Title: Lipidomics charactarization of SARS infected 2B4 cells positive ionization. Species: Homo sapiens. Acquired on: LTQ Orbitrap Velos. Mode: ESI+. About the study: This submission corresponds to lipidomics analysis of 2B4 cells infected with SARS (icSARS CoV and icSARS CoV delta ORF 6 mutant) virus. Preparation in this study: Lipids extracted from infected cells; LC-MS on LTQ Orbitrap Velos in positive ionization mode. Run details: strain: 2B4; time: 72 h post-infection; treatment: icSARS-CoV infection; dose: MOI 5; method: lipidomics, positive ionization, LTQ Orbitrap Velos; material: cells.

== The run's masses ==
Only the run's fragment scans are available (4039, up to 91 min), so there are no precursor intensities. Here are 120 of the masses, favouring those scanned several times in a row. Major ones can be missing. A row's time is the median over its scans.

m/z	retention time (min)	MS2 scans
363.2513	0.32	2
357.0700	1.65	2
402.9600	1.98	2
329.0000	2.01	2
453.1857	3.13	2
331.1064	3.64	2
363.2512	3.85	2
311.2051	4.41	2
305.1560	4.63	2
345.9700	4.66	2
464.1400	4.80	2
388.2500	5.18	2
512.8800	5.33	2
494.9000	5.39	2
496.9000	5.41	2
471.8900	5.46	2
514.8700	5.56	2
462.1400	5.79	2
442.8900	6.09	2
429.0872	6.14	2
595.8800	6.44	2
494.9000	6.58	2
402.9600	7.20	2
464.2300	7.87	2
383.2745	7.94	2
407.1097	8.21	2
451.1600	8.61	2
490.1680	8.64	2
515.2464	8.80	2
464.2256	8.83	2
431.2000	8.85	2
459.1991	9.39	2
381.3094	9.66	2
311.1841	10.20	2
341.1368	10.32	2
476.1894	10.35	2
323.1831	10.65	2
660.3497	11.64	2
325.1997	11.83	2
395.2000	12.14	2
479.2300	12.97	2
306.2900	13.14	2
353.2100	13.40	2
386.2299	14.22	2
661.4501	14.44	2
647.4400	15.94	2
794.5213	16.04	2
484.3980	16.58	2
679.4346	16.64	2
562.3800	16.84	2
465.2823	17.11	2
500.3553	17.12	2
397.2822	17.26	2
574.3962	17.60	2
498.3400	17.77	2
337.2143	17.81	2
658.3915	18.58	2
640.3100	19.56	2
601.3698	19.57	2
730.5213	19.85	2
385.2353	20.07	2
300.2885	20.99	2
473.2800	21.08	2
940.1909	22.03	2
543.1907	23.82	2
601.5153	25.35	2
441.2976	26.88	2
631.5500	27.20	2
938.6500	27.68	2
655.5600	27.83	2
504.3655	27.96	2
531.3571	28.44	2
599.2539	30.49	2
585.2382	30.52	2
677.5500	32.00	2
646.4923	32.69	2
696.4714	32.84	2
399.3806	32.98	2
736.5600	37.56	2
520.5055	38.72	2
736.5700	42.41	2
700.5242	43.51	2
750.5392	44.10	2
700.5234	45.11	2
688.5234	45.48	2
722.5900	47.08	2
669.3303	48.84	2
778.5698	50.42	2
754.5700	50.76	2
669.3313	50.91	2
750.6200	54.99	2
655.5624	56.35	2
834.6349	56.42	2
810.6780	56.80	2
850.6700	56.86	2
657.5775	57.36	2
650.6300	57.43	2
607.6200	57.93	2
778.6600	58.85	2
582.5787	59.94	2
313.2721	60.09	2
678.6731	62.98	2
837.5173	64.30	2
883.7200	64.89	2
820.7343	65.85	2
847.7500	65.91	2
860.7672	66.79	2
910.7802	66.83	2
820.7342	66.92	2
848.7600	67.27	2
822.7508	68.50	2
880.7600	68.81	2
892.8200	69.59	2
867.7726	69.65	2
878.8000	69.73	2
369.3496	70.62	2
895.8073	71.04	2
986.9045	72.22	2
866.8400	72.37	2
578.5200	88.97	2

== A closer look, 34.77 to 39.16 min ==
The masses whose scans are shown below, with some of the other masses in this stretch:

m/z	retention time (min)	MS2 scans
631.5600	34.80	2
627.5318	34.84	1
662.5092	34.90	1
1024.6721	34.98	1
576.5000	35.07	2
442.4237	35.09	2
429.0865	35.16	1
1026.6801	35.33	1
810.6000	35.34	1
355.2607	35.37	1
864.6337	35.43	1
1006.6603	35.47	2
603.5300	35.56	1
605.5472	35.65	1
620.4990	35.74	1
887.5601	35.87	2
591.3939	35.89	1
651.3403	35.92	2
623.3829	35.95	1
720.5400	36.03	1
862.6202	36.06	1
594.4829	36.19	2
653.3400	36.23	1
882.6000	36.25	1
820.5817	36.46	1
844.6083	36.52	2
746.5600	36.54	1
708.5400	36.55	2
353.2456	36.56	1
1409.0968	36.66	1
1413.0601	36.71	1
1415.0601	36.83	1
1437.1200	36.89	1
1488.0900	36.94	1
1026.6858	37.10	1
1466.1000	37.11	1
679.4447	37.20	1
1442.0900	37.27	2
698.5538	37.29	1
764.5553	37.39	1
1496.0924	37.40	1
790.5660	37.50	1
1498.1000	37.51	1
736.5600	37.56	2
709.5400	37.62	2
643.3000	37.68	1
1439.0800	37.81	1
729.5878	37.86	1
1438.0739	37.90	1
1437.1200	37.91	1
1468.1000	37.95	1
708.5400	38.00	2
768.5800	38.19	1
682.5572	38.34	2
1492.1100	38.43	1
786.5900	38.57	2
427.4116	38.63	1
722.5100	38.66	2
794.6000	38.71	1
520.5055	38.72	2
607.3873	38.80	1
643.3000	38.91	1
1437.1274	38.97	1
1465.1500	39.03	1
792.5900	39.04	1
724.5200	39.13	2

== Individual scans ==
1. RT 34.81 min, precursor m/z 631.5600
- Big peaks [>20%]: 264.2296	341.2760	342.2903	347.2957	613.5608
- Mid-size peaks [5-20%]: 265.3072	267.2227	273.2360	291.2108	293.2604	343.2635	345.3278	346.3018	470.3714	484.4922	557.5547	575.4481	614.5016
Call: Composition C41H75O4+; not identified further. A better scan would help confirm this.

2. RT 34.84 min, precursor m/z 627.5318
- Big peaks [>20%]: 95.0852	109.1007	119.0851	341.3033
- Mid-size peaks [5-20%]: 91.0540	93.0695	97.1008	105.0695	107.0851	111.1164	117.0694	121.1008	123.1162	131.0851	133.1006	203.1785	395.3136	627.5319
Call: Composition C41H71O4+; not identified further. Estimated probability 0.96. Likely class: Glycerolipids.
Fragment ions: 627.5319 C41H71O4+ precursor; 395.3136 C24H43O4+; 341.3033 C21H41O3+; 203.1785 C15H23+; 133.1006 C10H13+; 131.0851 C10H11+; 123.1162 C9H15+; 121.1008 C9H13+; 119.0851 C9H11+; 117.0694 C9H9+; 111.1164 C8H15+; 109.1007 C8H13+; 107.0851 C8H11+; 105.0695 C8H9+; 97.1008 C7H13+; 95.0852 C7H11+; 93.0695 C7H9+; 91.0540 C7H7+

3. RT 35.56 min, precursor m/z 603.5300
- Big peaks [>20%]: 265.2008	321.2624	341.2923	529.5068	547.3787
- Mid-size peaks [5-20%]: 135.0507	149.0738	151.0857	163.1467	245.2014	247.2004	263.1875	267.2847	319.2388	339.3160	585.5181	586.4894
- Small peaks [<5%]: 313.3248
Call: Tentative composition C39H71O4+. A better scan would help confirm this. Some main peaks are unassigned, so the spectrum may be mixed.

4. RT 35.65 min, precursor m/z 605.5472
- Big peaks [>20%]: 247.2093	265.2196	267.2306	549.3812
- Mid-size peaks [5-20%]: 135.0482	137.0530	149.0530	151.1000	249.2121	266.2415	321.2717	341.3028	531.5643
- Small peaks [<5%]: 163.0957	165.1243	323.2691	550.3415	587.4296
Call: Tentative composition C39H73O4+.

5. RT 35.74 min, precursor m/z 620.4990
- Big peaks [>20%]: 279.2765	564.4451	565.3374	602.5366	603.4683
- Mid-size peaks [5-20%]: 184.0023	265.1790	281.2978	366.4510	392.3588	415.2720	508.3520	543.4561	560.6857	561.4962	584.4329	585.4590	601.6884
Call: Composition C34H71NO6P+; not identified further. A better scan would help confirm this.

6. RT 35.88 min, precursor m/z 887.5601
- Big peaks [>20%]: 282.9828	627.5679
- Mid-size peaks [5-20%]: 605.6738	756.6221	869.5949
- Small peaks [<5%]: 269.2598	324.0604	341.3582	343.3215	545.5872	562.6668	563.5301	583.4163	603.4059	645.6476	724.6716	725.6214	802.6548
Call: Ion C45H85NaO13P+, likely [M+Na]+ of C45H85O13P; structure open. Estimated probability 0.93. Likely class: Glycerophospholipids. A better scan would help confirm this.

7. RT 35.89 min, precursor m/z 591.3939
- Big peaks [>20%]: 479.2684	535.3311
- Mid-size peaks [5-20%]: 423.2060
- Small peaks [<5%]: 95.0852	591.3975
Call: Ion C38H56O3P+, likely [M+H]+ of C38H55O3P; structure open. Estimated probability 0.82. Likely class: Benzene and substituted derivatives.
Candidates for C38H55O3P [M+H]+, with the chance of each: (4-tert-butylphenyl) bis(2,4-ditert-butylphenyl) phosphite, CC(C)(C)c1ccc(OP(Oc2ccc(C(C)(C)C)cc2C(C)(C)C)Oc2ccc(C(C)(C)C)cc2C(C)(C)C)cc1, p=0.12; not listed, p=0.88
Fragment ions: 591.3975 C38H56O3P+ precursor; 535.3311 C34H48O3P+ (C4H8 lost); 479.2684 C30H40O3P+; 423.2060 C26H32O3P+

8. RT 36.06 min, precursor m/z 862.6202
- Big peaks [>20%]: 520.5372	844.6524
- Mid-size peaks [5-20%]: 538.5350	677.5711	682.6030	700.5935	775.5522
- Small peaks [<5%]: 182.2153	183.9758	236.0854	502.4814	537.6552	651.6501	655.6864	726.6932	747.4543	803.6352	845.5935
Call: Tentative composition C46H88NO13+. A better scan would help confirm this. Some main peaks are unassigned, so the spectrum may be mixed.

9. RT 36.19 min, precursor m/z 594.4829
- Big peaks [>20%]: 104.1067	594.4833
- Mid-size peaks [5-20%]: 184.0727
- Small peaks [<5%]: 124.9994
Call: Composition C32H69NO6P+; not identified further. Estimated probability 1.00. Likely class: Glycerophospholipids.
Fragment ions: 594.4833 C32H69NO6P+ precursor; 184.0727 C5H15NO4P+; 104.1067 C5H14NO+

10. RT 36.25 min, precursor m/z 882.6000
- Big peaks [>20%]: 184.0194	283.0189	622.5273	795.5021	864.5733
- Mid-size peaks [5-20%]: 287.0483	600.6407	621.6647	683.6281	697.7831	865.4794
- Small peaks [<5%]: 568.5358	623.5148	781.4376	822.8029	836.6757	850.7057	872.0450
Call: Tentative composition C52H85NO8P+. A better scan would help confirm this.

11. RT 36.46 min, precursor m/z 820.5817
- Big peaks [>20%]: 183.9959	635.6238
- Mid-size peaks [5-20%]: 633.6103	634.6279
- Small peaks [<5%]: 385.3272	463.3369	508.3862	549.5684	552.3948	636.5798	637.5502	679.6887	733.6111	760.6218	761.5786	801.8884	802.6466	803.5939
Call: Tentative composition C47H83NO8P+.

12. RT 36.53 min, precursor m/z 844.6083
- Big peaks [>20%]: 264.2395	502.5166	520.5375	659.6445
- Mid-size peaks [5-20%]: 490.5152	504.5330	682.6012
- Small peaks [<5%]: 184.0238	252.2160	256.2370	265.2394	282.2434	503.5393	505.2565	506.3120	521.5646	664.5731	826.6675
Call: Composition C46H86NO12+; not identified further. A better scan would help confirm this.

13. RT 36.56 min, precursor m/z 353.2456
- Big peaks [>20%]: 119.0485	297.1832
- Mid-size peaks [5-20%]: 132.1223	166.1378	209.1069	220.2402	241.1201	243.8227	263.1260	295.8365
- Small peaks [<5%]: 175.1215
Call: Tentative composition C24H33O2+. A better scan would help confirm this. Estimated probability 0.86.
Fragment ions: 297.1832 C20H25O2+ (C4H8 lost); 119.0485 C8H7O+

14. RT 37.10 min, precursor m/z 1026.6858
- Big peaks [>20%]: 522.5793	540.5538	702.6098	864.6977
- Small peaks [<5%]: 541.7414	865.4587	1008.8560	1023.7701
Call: Tentative composition C52H100NO18+. A better scan would help confirm this. Some main peaks are unassigned, so the spectrum may be mixed.

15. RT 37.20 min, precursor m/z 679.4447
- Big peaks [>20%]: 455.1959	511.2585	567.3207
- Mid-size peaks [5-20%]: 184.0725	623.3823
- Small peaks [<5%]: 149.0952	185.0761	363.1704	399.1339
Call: Ion C42H64O5P+, likely [M+H]+ of C42H63O5P; structure open. Estimated probability 0.81. Likely class: Organic phosphoric acids and derivatives.
Fragment ions: 623.3823 C38H56O5P+ (C4H8 lost); 567.3207 C34H48O5P+; 511.2585 C30H40O5P+; 455.1959 C26H32O5P+

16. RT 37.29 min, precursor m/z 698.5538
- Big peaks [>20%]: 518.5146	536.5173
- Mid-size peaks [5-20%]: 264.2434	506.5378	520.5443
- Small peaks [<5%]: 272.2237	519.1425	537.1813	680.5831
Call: Tentative composition C40H76NO8+. A better scan would help confirm this.

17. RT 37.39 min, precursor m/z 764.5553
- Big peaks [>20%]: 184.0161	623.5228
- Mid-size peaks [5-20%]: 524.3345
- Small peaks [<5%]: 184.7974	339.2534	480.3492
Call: Tentative composition C44H79NO7P+.

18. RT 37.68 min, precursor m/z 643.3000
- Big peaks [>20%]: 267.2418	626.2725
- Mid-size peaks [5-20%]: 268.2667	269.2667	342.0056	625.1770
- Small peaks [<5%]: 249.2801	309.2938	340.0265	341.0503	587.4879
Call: Tentative formulas, best first: C25H47N4O15+, score 0.52. Under C25H47N4O15+: peaks explained: 626.2725 C25H44N3O15+, 267.2418 C16H31N2O+. Mass differences fit NH3 to 626.2725.

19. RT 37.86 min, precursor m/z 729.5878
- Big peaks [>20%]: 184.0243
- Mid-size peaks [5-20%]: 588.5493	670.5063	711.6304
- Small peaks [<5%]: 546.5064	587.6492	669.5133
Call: Ion C41H82N2O6P+, likely [M+H]+ of C41H81N2O6P; structure open. A better scan would help confirm this. Estimated probability 0.78.

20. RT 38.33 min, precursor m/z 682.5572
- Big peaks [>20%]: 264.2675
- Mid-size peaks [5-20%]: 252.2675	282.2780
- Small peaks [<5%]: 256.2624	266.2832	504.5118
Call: Probably HexCer 34:1;O2, C40H77NO8, as [M+H-H2O]+. Estimated probability 0.81.
Fragment ions: 282.2780 C18H36NO+; 264.2675 C18H34N+; 252.2675 C17H34N+

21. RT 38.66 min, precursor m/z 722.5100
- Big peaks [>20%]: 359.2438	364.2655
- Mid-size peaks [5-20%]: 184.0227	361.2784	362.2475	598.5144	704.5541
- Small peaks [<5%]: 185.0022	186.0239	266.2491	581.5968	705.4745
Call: Composition C41H73NO7P+; not identified further. A better scan would help confirm this.

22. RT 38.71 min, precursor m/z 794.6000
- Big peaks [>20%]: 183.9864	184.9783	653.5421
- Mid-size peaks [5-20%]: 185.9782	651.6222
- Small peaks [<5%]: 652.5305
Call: Tentative composition C46H85NO7P+.

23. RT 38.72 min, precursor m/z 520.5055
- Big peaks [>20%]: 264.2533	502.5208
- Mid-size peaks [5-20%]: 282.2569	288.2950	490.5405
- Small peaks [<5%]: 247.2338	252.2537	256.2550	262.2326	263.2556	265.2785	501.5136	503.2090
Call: Composition C34H66NO2+; not identified further. A better scan would help confirm this. Some main peaks are unassigned, so the spectrum may be mixed.

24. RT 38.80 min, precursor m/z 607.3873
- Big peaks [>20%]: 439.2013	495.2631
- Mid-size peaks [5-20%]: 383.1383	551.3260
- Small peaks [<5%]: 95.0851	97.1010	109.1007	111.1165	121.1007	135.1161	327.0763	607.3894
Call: Ion C38H56O4P+, likely [M+H]+ of C38H55O4P; structure open. Estimated probability 0.88. Likely class: Organic phosphoric acids and derivatives.
Candidates for C38H55O4P [M+H]+, with the chance of each: CC(C)(C)c1ccc(OP(=O)(Oc2ccc(C(C)(C)C)cc2C(C)(C)C)Oc2ccc(C(C)(C)C)cc2C(C)(C)C)cc1 (in silico), p=0.16; (2-tert-butylphenyl) bis(2,4-ditert-butylphenyl) phosphate, CC(C)(C)c1ccc(OP(=O)(Oc2ccccc2C(C)(C)C)Oc2ccc(C(C)(C)C)cc2C(C)(C)C)c(C(C)(C)C)c1, p=0.04; not listed, p=0.80
Fragment ions: 607.3894 C38H56O4P+ precursor; 551.3260 C34H48O4P+ (C4H8 lost); 495.2631 C30H40O4P+; 439.2013 C26H32O4P+; 383.1383 C22H24O4P+

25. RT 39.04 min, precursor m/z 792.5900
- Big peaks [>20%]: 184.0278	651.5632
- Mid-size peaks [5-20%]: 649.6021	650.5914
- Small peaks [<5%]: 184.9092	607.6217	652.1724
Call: Tentative composition C46H83NO7P+. A better scan would help confirm this.

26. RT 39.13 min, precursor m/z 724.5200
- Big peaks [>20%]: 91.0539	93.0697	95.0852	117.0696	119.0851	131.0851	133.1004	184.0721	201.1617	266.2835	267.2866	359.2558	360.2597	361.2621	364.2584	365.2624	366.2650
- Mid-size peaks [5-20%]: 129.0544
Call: By mass alone: 133.1004 C10H13+, 131.0851 C10H11+, 129.0544 C6H9O3+, 119.0851 C9H11+, 117.0696 C9H9+, 95.0852 C7H11+, 93.0697 C7H9+, 91.0539 C7H7+.

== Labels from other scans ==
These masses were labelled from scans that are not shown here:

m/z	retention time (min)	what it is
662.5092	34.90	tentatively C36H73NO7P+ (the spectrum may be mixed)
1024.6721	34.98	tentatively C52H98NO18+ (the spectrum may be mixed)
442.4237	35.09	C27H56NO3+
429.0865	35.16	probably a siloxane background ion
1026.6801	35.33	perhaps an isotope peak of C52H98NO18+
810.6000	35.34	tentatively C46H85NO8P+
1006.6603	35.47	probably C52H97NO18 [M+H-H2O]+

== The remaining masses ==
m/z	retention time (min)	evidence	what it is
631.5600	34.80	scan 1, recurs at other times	probably C41H75O4+ (perhaps background, or a peak's tail)
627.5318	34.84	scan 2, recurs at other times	C41H71O4+ (perhaps background, or a peak's tail)
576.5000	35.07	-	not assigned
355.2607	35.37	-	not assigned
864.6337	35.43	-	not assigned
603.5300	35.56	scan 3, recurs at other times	tentatively C39H71O4+ (the spectrum may be mixed) (perhaps background, or a peak's tail)
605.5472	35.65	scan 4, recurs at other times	tentatively C39H73O4+ (perhaps background, or a peak's tail)
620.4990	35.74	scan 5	probably C34H71NO6P+
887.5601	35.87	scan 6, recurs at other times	probably C45H85O13P [M+Na]+ (perhaps background, or a peak's tail)
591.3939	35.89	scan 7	probably C38H55O3P [M+H]+
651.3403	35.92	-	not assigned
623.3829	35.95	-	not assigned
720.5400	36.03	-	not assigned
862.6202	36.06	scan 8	tentatively C46H88NO13+ (the spectrum may be mixed)
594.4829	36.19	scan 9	C32H69NO6P+
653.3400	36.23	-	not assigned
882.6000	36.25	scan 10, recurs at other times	tentatively C52H85NO8P+ (perhaps background, or a peak's tail)
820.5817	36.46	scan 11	tentatively C47H83NO8P+
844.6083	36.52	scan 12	probably C46H86NO12+
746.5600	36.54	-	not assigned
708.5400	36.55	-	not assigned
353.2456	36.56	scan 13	tentatively C24H33O2+
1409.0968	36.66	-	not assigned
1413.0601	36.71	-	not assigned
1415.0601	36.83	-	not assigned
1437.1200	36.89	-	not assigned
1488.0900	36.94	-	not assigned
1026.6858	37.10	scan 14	tentatively C52H100NO18+ (the spectrum may be mixed)
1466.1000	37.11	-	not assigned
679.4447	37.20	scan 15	probably C42H63O5P [M+H]+
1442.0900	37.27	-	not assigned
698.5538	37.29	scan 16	tentatively C40H76NO8+
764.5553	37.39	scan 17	tentatively C44H79NO7P+
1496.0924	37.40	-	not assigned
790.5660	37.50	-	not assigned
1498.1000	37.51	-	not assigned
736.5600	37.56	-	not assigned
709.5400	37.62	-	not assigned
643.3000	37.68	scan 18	not assigned
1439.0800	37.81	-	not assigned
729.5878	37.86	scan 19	probably C41H81N2O6P [M+H]+
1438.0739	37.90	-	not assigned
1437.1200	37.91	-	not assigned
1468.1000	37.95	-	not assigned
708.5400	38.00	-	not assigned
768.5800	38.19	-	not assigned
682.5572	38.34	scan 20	likely HexCer 34:1;O2, C40H77NO8 [M+H-H2O]+
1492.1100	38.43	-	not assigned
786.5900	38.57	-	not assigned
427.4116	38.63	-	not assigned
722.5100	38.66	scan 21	probably C41H73NO7P+
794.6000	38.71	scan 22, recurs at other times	tentatively C46H85NO7P+ (perhaps background, or a peak's tail)
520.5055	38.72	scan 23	probably C34H66NO2+ (the spectrum may be mixed)
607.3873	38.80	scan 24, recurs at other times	probably C38H55O4P [M+H]+ (perhaps background, or a peak's tail)
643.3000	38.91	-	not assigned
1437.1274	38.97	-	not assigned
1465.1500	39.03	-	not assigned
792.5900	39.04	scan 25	tentatively C46H83NO7P+
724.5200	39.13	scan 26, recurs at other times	not assigned (perhaps background, or a peak's tail)